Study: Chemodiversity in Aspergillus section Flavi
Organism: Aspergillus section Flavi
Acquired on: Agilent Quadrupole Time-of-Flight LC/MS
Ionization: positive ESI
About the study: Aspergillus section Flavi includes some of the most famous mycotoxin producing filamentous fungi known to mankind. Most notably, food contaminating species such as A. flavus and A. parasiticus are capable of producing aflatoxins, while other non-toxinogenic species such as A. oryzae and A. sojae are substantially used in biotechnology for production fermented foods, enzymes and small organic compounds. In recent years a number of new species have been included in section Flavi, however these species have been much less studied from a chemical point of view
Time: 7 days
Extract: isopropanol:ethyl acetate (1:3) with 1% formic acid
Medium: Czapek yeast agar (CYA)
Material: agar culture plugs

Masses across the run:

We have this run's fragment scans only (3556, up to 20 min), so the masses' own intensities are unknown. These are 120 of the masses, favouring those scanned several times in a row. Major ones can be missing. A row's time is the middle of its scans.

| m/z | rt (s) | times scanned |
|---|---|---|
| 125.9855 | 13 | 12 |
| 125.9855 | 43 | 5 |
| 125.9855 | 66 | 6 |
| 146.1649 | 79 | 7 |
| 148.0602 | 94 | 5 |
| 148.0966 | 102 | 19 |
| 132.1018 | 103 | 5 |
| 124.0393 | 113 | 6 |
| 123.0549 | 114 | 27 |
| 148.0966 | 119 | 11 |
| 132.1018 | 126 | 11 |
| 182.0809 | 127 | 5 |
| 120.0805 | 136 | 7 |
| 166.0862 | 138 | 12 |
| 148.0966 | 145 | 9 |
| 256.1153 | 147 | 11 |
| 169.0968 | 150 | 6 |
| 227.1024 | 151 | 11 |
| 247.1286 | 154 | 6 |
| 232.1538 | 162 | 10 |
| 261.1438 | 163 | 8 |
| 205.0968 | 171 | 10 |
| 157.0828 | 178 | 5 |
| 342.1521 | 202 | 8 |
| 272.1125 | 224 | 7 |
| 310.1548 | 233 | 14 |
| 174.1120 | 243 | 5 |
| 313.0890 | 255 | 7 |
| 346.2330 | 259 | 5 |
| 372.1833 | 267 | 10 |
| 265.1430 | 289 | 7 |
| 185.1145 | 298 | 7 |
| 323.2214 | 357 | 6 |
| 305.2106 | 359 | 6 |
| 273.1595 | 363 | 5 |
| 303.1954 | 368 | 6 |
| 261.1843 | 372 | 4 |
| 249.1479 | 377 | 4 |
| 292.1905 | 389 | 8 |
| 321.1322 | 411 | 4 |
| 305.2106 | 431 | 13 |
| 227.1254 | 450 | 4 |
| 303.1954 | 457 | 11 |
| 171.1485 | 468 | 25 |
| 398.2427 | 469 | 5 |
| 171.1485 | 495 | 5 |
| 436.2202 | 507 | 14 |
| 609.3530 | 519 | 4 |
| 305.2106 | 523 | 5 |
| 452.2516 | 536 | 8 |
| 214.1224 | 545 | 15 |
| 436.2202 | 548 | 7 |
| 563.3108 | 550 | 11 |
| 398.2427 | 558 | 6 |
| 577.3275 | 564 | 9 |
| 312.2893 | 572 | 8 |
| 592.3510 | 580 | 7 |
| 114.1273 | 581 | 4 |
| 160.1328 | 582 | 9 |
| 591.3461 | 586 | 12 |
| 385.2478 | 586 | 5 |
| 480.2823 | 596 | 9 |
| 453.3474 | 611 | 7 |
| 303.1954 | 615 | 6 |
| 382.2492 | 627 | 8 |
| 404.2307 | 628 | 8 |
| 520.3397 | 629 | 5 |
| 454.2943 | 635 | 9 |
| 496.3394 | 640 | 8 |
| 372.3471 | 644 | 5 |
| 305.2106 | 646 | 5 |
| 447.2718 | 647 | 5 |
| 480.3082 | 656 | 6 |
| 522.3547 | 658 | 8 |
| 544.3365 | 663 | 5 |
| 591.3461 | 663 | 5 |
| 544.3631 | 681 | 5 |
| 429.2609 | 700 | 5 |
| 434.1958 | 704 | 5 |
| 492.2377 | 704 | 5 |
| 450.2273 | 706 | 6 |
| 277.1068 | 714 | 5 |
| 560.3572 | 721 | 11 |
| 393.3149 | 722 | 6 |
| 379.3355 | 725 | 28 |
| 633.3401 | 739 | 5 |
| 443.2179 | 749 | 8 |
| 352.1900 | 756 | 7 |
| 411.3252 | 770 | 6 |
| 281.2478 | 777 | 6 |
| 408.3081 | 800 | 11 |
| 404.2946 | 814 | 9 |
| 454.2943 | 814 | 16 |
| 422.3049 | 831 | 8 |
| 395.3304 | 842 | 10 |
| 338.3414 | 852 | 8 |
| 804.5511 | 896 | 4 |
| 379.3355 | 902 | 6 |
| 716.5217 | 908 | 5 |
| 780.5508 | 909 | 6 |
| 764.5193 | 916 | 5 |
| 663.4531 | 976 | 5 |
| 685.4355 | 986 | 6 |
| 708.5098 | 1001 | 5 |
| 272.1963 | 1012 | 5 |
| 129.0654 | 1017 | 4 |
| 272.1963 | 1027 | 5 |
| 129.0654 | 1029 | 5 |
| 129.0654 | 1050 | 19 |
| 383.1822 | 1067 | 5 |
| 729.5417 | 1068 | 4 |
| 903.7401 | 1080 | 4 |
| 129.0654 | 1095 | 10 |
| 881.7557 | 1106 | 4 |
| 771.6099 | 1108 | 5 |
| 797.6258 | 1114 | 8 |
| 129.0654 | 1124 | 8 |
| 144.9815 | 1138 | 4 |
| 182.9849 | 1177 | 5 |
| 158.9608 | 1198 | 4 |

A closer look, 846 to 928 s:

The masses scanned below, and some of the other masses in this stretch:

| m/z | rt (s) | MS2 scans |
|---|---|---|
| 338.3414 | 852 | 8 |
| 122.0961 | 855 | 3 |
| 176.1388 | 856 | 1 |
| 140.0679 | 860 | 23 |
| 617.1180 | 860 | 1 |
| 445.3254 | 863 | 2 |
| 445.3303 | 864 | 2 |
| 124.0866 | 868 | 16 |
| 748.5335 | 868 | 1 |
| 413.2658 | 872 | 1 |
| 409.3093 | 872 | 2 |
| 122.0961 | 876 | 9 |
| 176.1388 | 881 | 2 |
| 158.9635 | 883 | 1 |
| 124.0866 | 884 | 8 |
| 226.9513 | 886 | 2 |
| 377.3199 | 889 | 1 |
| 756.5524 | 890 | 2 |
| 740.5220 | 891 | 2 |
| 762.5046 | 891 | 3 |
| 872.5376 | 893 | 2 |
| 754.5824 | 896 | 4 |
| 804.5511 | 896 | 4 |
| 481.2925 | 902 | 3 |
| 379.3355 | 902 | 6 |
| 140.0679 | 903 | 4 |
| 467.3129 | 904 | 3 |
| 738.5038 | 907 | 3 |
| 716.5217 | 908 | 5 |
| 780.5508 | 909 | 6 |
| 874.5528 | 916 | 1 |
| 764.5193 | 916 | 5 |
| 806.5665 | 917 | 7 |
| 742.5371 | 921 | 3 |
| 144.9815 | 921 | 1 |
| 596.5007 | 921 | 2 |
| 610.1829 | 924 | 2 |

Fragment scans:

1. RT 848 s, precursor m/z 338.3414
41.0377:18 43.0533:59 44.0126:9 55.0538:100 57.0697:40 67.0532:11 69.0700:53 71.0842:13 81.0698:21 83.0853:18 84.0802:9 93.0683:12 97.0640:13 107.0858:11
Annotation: Ion formula C22H44NO+; adduct and structure open.
Peak formulas, by exact mass:
m/z 41.0377 C3H5+
m/z 43.0533 C3H7+
m/z 44.0126 CH2NO+
m/z 55.0538 C4H7+
m/z 57.0697 C4H9+
m/z 67.0532 C5H7+
m/z 69.0700 C5H9+
m/z 81.0698 C6H9+
m/z 83.0853 C6H11+
m/z 84.0802 C5H10N+
m/z 97.0640 C6H9O+
m/z 107.0858 C8H11+

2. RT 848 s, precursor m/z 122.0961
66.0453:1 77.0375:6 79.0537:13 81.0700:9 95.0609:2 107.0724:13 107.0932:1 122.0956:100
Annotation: Ion formula C8H12N+; adduct and structure open.
Peak formulas, by exact mass:
m/z 77.0375 C6H5+ (loss of C2H7N)
m/z 79.0537 C6H7+ (loss of C2H5N)
m/z 81.0700 C6H9+ (loss of C2H3N)
m/z 107.0724 C7H9N+•
m/z 122.0956 C8H12N+ (precursor)

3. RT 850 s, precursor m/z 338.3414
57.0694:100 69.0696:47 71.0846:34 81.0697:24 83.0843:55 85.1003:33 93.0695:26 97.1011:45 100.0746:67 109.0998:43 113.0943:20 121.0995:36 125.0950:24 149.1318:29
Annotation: Tentatively the lipid FA 22:1 amide (C22H43NO, [M+H]+).
Peak formulas, by exact mass:
m/z 57.0694 C4H9+
m/z 69.0696 C5H9+
m/z 71.0846 C5H11+
m/z 81.0697 C6H9+
m/z 85.1003 C6H13+
m/z 93.0695 C7H9+
m/z 97.1011 C7H13+
m/z 100.0746 C5H10NO+
m/z 125.0950 C8H13O+
m/z 149.1318 C11H17+

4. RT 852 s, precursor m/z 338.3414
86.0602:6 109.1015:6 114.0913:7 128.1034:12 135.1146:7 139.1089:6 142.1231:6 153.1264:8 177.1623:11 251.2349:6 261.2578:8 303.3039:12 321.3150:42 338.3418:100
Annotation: Tentatively the lipid FA 22:1 amide (C22H43NO, [M+H]+).
Peak formulas, by exact mass:
m/z 86.0602 C4H8NO+
m/z 109.1015 C8H13+
m/z 114.0913 C6H12NO+
m/z 142.1231 C8H16NO+
m/z 153.1264 C10H17O+
m/z 177.1623 C13H21+
m/z 261.2578 C19H33+
m/z 303.3039 C22H39+ (loss of H2O + NH3)
m/z 321.3150 C22H41O+ (loss of NH3)
m/z 338.3418 C22H44NO+ (precursor)

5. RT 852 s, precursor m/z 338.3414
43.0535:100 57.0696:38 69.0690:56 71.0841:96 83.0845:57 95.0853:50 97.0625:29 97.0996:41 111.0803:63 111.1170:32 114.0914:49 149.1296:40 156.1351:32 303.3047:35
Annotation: Tentatively the lipid FA 22:1 amide (C22H43NO, [M+H]+).
Peak formulas, by exact mass:
m/z 43.0535 C3H7+
m/z 57.0696 C4H9+
m/z 69.0690 C5H9+
m/z 83.0845 C6H11+
m/z 95.0853 C7H11+
m/z 111.0803 C7H11O+
m/z 111.1170 C8H15+
m/z 114.0914 C6H12NO+
m/z 303.3047 C22H39+ (loss of H2O + NH3)

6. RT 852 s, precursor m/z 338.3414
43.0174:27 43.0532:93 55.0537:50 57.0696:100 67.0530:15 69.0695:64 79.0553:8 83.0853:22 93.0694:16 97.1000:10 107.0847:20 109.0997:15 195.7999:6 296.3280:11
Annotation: Ion formula C22H44NO+; adduct and structure open. Likely class: Fatty Acyls.
Peak formulas, by exact mass:
m/z 43.0174 C2H3O+
m/z 43.0532 C3H7+
m/z 55.0537 C4H7+
m/z 57.0696 C4H9+
m/z 69.0695 C5H9+
m/z 83.0853 C6H11+
m/z 93.0694 C7H9+
m/z 97.1000 C7H13+
m/z 107.0847 C8H11+

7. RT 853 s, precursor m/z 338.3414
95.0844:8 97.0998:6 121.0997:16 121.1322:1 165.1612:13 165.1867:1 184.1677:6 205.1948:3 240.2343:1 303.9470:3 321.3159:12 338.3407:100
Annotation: Best ion formula, uncertain: C22H44NO+.

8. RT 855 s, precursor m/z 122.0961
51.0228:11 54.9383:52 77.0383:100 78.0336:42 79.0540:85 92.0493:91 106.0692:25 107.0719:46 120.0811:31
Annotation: Ion C8H12N+, likely [M+H]+ of C8H11N; structure open.
Candidates for C8H11N [M+H]+, with the chance of each:
2,4,6-Trimethylpyridine, Cc1cc(C)nc(C)c1 (0.16)
2,3,5-Trimethylpyridine, Cc1cnc(C)c(C)c1 (0.09)
2,3,6-trimethylpyridine, Cc1ccc(C)c(C)n1 (0.09)
2,4,5-trimethylpyridine, Cc1cc(C)c(C)cn1 (0.03)
not listed (0.63)
Peak formulas, by exact mass:
m/z 51.0228 C4H3+ (loss of C4H9N)
m/z 77.0383 C6H5+ (loss of C2H7N)
m/z 78.0336 C5H4N+ (loss of C3H8)
m/z 79.0540 C6H7+ (loss of C2H5N)
m/z 92.0493 C6H6N+ (loss of C2H6)
m/z 107.0719 C7H9N+•

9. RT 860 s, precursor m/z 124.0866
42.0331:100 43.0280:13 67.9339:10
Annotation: Ion C6H10N3+, likely [M+H]+ of C6H9N3; structure open.
Candidates for C6H9N3 [M+H]+, with the chance of each:
2,4,6-trimethyl-1,3,5-triazine, Cc1nc(C)nc(C)n1 (0.18)
2-amino-4,6-dimethylpyrimidine, Cc1cc(C)nc(N)n1 (0.05)
Cyanomethine, Cc1cc(N)nc(C)n1 (0.04)
not listed (0.73)
Peak formulas, by exact mass:
m/z 42.0331 C2H4N+ (loss of C4H6N2)

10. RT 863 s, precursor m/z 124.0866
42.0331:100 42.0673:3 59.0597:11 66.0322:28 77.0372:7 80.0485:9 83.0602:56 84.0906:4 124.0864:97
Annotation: Ion formula C6H10N3+; adduct and structure open.
Peak formulas, by exact mass:
m/z 42.0331 C2H4N+ (loss of C4H6N2)
m/z 59.0597 C2H7N2+ (loss of C4H3N)
m/z 80.0485 C5H6N+ (loss of CH4N2)
m/z 83.0602 C4H7N2+ (loss of C2H3N)
m/z 124.0864 C6H10N3+ (precursor)

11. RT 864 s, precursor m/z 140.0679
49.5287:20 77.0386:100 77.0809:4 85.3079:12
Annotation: Best ion formula, uncertain: C5H11NNaO2+. This scan alone may not settle the call. Some main peaks are unassigned, so the spectrum may be mixed.

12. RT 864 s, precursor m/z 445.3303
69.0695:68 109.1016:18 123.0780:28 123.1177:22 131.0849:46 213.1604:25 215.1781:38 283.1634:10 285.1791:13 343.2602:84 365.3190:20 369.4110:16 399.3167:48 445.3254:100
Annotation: Small ions: 131.0849 C10H11+, 69.0695 C5H9+.

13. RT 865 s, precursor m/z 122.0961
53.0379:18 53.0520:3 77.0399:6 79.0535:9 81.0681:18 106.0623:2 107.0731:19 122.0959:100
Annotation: Ion formula C8H12N+; adduct and structure open. Likely class: Pyridines and derivatives.
Peak formulas, by exact mass:
m/z 53.0379 C4H5+ (loss of C4H7N)
m/z 79.0535 C6H7+ (loss of C2H5N)
m/z 107.0731 C7H9N+•
m/z 122.0959 C8H12N+ (precursor)

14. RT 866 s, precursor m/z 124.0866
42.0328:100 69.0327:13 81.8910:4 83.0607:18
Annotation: Best structure, with high confidence: 3,3'-Iminobispropanenitrile, N#CCCNCCC#N (C6H9N3, [M+H]+). Likely class: Organonitrogen compounds.
Candidates for C6H9N3 [M+H]+, with the chance of each:
3,3'-Iminobispropanenitrile, N#CCCNCCC#N (0.90)
not listed (0.10)
Peak formulas, by exact mass:
m/z 42.0328 C2H4N+ (loss of C4H6N2)
m/z 83.0607 C4H7N2+ (loss of C2H3N)

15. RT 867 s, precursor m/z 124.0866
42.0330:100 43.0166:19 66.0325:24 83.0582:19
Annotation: Ion C6H10N3+, likely [M+H]+ of C6H9N3; structure open.
Candidates for C6H9N3 [M+H]+, with the chance of each:
3,3'-Iminobispropanenitrile, N#CCCNCCC#N (0.16)
2,4,6-trimethyl-1,3,5-triazine, Cc1nc(C)nc(C)n1 (0.16)
Cyanomethine, Cc1cc(N)nc(C)n1 (0.07)
not listed (0.61)
Peak formulas, by exact mass:
m/z 42.0330 C2H4N+ (loss of C4H6N2)

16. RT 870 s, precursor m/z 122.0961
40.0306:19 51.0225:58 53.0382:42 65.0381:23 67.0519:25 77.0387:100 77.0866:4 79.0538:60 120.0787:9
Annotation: Ion formula C8H12N+; adduct and structure open. Likely class: Pyridines and derivatives.
Peak formulas, by exact mass:
m/z 51.0225 C4H3+ (loss of C4H9N)
m/z 53.0382 C4H5+ (loss of C4H7N)
m/z 65.0381 C5H5+ (loss of C3H7N)
m/z 77.0387 C6H5+ (loss of C2H7N)
m/z 79.0538 C6H7+ (loss of C2H5N)

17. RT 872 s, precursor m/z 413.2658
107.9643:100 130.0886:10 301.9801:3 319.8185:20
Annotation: Best ion formula, uncertain: C24H38NaO4+. This scan alone may not settle the call. Some main peaks are unassigned, so the spectrum may be mixed.

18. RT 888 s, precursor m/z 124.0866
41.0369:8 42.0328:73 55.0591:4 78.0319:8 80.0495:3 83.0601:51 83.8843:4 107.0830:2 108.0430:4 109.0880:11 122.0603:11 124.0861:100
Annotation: Ion formula C6H10N3+; adduct and structure open. This scan alone may not settle the call.
Peak formulas, by exact mass:
m/z 42.0328 C2H4N+ (loss of C4H6N2)
m/z 80.0495 C5H6N+ (loss of CH4N2)
m/z 83.0601 C4H7N2+ (loss of C2H3N)
m/z 124.0861 C6H10N3+ (precursor)

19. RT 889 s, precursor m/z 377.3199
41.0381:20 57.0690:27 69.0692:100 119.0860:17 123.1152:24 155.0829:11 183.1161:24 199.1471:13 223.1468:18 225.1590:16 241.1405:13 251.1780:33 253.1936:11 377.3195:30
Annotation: Ion formula C28H41+; adduct and structure open.
Peak formulas, by exact mass:
m/z 41.0381 C3H5+
m/z 57.0690 C4H9+
m/z 69.0692 C5H9+
m/z 119.0860 C9H11+
m/z 183.1161 C14H15+
m/z 199.1471 C15H19+
m/z 223.1468 C17H19+
m/z 251.1780 C19H23+
m/z 253.1936 C19H25+
m/z 377.3195 C28H41+ (precursor)

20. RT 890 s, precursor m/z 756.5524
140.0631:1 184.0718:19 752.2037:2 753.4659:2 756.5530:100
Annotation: Ion formula C42H79NO8P+; adduct and structure open. Likely class: Glycerophospholipids.
Peak formulas, by exact mass:
m/z 756.5530 C42H79NO8P+ (precursor)

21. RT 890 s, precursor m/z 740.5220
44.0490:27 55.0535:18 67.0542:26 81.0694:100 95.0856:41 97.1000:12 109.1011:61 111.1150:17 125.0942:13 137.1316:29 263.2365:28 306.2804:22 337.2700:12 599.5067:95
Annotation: Ion C41H75NO8P+, likely [M+H]+ of C41H74NO8P; structure open. Likely class: Glycerophospholipids.
Peak formulas, by exact mass:
m/z 44.0490 C2H6N+
m/z 55.0535 C4H7+
m/z 67.0542 C5H7+
m/z 81.0694 C6H9+
m/z 95.0856 C7H11+
m/z 97.1000 C7H13+
m/z 109.1011 C8H13+
m/z 137.1316 C10H17+
m/z 263.2365 C18H31O+

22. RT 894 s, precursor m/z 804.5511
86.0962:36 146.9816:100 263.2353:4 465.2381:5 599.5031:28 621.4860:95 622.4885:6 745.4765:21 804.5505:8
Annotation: Ion formula C44H80NNaO8P+; adduct and structure open. Likely class: Glycerophospholipids.
Peak formulas, by exact mass:
m/z 86.0962 C5H12N+
m/z 146.9816 C2H5NaO4P+
m/z 599.5031 C39H67O4+
m/z 745.4765 C41H71NaO8P+ (loss of C3H9N)
m/z 804.5505 C44H80NNaO8P+ (precursor)

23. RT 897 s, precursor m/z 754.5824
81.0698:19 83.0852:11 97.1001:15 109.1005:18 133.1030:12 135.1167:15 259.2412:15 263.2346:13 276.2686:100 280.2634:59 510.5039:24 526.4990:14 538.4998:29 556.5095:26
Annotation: Ion C43H80NO9+, likely [M+H]+ of C43H79NO9; structure open.
Peak formulas, by exact mass:
m/z 81.0698 C6H9+
m/z 83.0852 C6H11+
m/z 97.1001 C7H13+
m/z 109.1005 C8H13+
m/z 135.1167 C10H15+
m/z 259.2412 C19H31+
m/z 276.2686 C19H34N+
m/z 280.2634 C18H34NO+
m/z 510.5039 C36H64N+
m/z 526.4990 C36H64NO+
m/z 556.5095 C37H66NO2+

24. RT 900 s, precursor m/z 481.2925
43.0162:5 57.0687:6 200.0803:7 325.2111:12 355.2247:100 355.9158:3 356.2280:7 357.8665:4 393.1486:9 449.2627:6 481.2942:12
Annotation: Ion C28H42NaO5+, likely [M+Na]+ of C28H42O5; structure open. This scan alone may not settle the call.
Candidates for C28H42O5 [M+Na]+, with the chance of each:
Chaxine B, CC(C)C(C)C=CC(C)C1CCC2C(=CC(=O)OC3(C)CCC(O)CC3=O)C(=O)CCC21C (0.29)
not listed (0.71)

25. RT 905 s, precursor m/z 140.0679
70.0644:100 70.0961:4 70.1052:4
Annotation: Best ion formula, uncertain: C5H11NNaO2+. This scan alone may not settle the call.
Peak formulas, by exact mass:
m/z 70.0644 C4H8N+ (loss of CH3NaO2)

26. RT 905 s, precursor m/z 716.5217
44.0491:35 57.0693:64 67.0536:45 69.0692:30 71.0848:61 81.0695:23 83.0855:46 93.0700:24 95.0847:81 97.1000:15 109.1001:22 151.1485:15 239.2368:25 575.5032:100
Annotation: Level 3: PE 34:2 | C39H74NO8P | [M+H]+.
Peak formulas, by exact mass:
m/z 44.0491 C2H6N+
m/z 57.0693 C4H9+
m/z 67.0536 C5H7+
m/z 69.0692 C5H9+
m/z 71.0848 C5H11+
m/z 81.0695 C6H9+
m/z 83.0855 C6H11+
m/z 93.0700 C7H9+
m/z 95.0847 C7H11+
m/z 97.1000 C7H13+
m/z 109.1001 C8H13+
m/z 151.1485 C11H19+
m/z 239.2368 C16H31O+
m/z 575.5032 C37H67O4+

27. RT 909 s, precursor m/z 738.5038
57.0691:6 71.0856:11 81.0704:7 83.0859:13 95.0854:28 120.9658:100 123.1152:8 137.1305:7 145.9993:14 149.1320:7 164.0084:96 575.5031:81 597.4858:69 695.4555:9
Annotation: Comes out with scan 26, and the two masses fit one molecule, C39H74NO8P, as [M+H]+ there and [M+Na]+ here. So this ion is probably C39H74NNaO8P+.
Peak formulas, by exact mass:
m/z 57.0691 C4H9+
m/z 71.0856 C5H11+
m/z 81.0704 C6H9+
m/z 83.0859 C6H11+
m/z 95.0854 C7H11+
m/z 145.9993 C4H5NO3P+
m/z 149.1320 C11H17+
m/z 164.0084 C2H8NNaO4P+
m/z 575.5031 C37H67O4+

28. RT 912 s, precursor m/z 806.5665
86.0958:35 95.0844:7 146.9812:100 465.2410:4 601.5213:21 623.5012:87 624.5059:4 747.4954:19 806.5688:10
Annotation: Ion C44H82NNaO8P+, likely [M+Na]+ of C44H82NO8P; structure open. Likely class: Glycerophospholipids.
Peak formulas, by exact mass:
m/z 86.0958 C5H12N+
m/z 95.0844 C7H11+
m/z 146.9812 C2H5NaO4P+
m/z 601.5213 C42H67NO+•
m/z 806.5688 C44H82NNaO8P+ (precursor)

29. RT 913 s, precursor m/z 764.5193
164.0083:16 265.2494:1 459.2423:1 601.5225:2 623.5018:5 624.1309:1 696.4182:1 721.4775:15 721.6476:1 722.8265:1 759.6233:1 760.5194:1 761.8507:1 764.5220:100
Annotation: Ion C41H76NNaO8P+, likely [M+Na]+ of C41H76NO8P; structure open. Likely class: Glycerophospholipids.
Peak formulas, by exact mass:
m/z 164.0083 C2H8NNaO4P+
m/z 265.2494 C16H34NaO+
m/z 721.4775 C39H71NaO8P+ (loss of C2H5N)
m/z 764.5220 C41H76NNaO8P+ (precursor)

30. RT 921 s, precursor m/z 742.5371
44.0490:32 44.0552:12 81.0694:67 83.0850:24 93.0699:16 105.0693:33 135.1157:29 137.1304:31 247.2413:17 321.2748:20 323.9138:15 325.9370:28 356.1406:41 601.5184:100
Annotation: Comes out with scan 29, and together they fit one molecule, C41H76NO8P, as [M+Na]+ there and [M+H]+ here. phosphatidylethanolamine; PE 36:3; C41H76NO8P; [M+H]+.
Peak formulas, by exact mass:
m/z 44.0490 C2H6N+
m/z 81.0694 C6H9+
m/z 83.0850 C6H11+
m/z 93.0699 C7H9+
m/z 105.0693 C8H9+
m/z 135.1157 C10H15+
m/z 247.2413 C18H31+
m/z 356.1406 C20H23NO3P+
m/z 601.5184 C39H69O4+

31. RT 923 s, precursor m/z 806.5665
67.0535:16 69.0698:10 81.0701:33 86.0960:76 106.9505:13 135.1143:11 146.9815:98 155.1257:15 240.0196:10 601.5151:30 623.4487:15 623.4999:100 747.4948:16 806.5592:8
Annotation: Best ion formula, uncertain: C44H82NNaO8P+. Likely class: Glycerophospholipids.
Peak formulas, by exact mass:
m/z 67.0535 C5H7+
m/z 69.0698 C5H9+
m/z 81.0701 C6H9+
m/z 86.0960 C5H12N+
m/z 146.9815 C2H5NaO4P+
m/z 806.5592 C44H82NNaO8P+ (precursor)

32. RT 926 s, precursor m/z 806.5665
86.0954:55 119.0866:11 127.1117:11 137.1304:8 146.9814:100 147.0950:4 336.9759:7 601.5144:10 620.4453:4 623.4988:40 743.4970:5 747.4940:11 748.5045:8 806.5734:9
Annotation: Best ion formula, uncertain: C44H82NNaO8P+. Likely class: Glycerophospholipids.
Peak formulas, by exact mass:
m/z 86.0954 C5H12N+
m/z 127.1117 C8H15O+
m/z 146.9814 C2H5NaO4P+
m/z 601.5144 C37H70NaO4+
m/z 747.4940 C41H73NaO8P+ (loss of C3H9N)
m/z 806.5734 C44H82NNaO8P+ (precursor)

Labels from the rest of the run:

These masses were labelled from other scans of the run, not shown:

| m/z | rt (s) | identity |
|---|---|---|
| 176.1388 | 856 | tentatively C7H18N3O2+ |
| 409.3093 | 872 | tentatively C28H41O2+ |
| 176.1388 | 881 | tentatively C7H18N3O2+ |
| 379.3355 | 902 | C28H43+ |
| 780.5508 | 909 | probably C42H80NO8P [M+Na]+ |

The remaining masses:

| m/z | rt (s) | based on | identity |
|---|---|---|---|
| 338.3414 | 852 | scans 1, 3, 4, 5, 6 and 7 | tentatively FA 22:1 amide, C22H43NO [M+H]+, usually a lab contaminant |
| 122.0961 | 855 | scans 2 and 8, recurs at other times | probably C8H11N [M+H]+ (perhaps background, or a peak's tail) |
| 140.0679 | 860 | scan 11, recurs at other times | tentatively C5H11NNaO2+ (the spectrum may be mixed) (perhaps background, or a peak's tail) |
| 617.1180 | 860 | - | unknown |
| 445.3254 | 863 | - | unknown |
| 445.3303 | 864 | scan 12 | unknown |
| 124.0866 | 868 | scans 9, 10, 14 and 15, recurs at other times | 3,3'-Iminobispropanenitrile, C6H9N3 [M+H]+ (perhaps background, or a peak's tail) |
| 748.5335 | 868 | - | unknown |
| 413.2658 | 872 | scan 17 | tentatively C24H38NaO4+ (the spectrum may be mixed) |
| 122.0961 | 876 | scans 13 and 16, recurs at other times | C8H12N+ (perhaps background, or a peak's tail) |
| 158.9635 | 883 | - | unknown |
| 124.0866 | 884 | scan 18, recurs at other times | probably C6H10N3+ (perhaps background, or a peak's tail) |
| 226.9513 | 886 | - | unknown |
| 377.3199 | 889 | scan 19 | C28H41+ |
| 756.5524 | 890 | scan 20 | C42H79NO8P+ |
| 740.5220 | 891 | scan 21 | probably C41H74NO8P [M+H]+ |
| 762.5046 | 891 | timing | probably [M+Na]+ of the molecule that gives 740.5220 (C41H74NO8P) |
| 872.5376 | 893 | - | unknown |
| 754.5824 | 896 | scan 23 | probably C43H79NO9 [M+H]+ |
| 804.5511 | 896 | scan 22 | C44H80NNaO8P+ |
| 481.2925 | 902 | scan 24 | probably C28H42O5 [M+Na]+ |
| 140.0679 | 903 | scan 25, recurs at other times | tentatively C5H11NNaO2+ (perhaps background, or a peak's tail) |
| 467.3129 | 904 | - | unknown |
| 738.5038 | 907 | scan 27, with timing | probably [M+Na]+ of the molecule that gives 716.5217 (PE 34:2) |
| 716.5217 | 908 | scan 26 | PE 34:2, C39H74NO8P [M+H]+ |
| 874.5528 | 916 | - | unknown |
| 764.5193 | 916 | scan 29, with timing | probably [M+Na]+ of the molecule that gives 742.5371 (PE 36:3) |
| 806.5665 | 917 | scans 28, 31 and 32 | probably C44H82NO8P [M+Na]+ |
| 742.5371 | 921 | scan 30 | PE 36:3, C41H76NO8P [M+H]+ |
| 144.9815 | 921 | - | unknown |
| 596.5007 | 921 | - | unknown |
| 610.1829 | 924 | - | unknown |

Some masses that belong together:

- At 891 s, 2 masses probably come from one molecule, C41H74NO8P: 740.5220 [M+H]+ and 762.5046 [M+Na]+.
- At 908 s, 2 masses probably come from one molecule, PE 34:2 (C39H74NO8P): 716.5217 [M+H]+ and 738.5038 [M+Na]+.
- At 921 s, 2 masses probably come from one molecule, PE 36:3 (C41H76NO8P): 742.5371 [M+H]+ and 764.5193 [M+Na]+.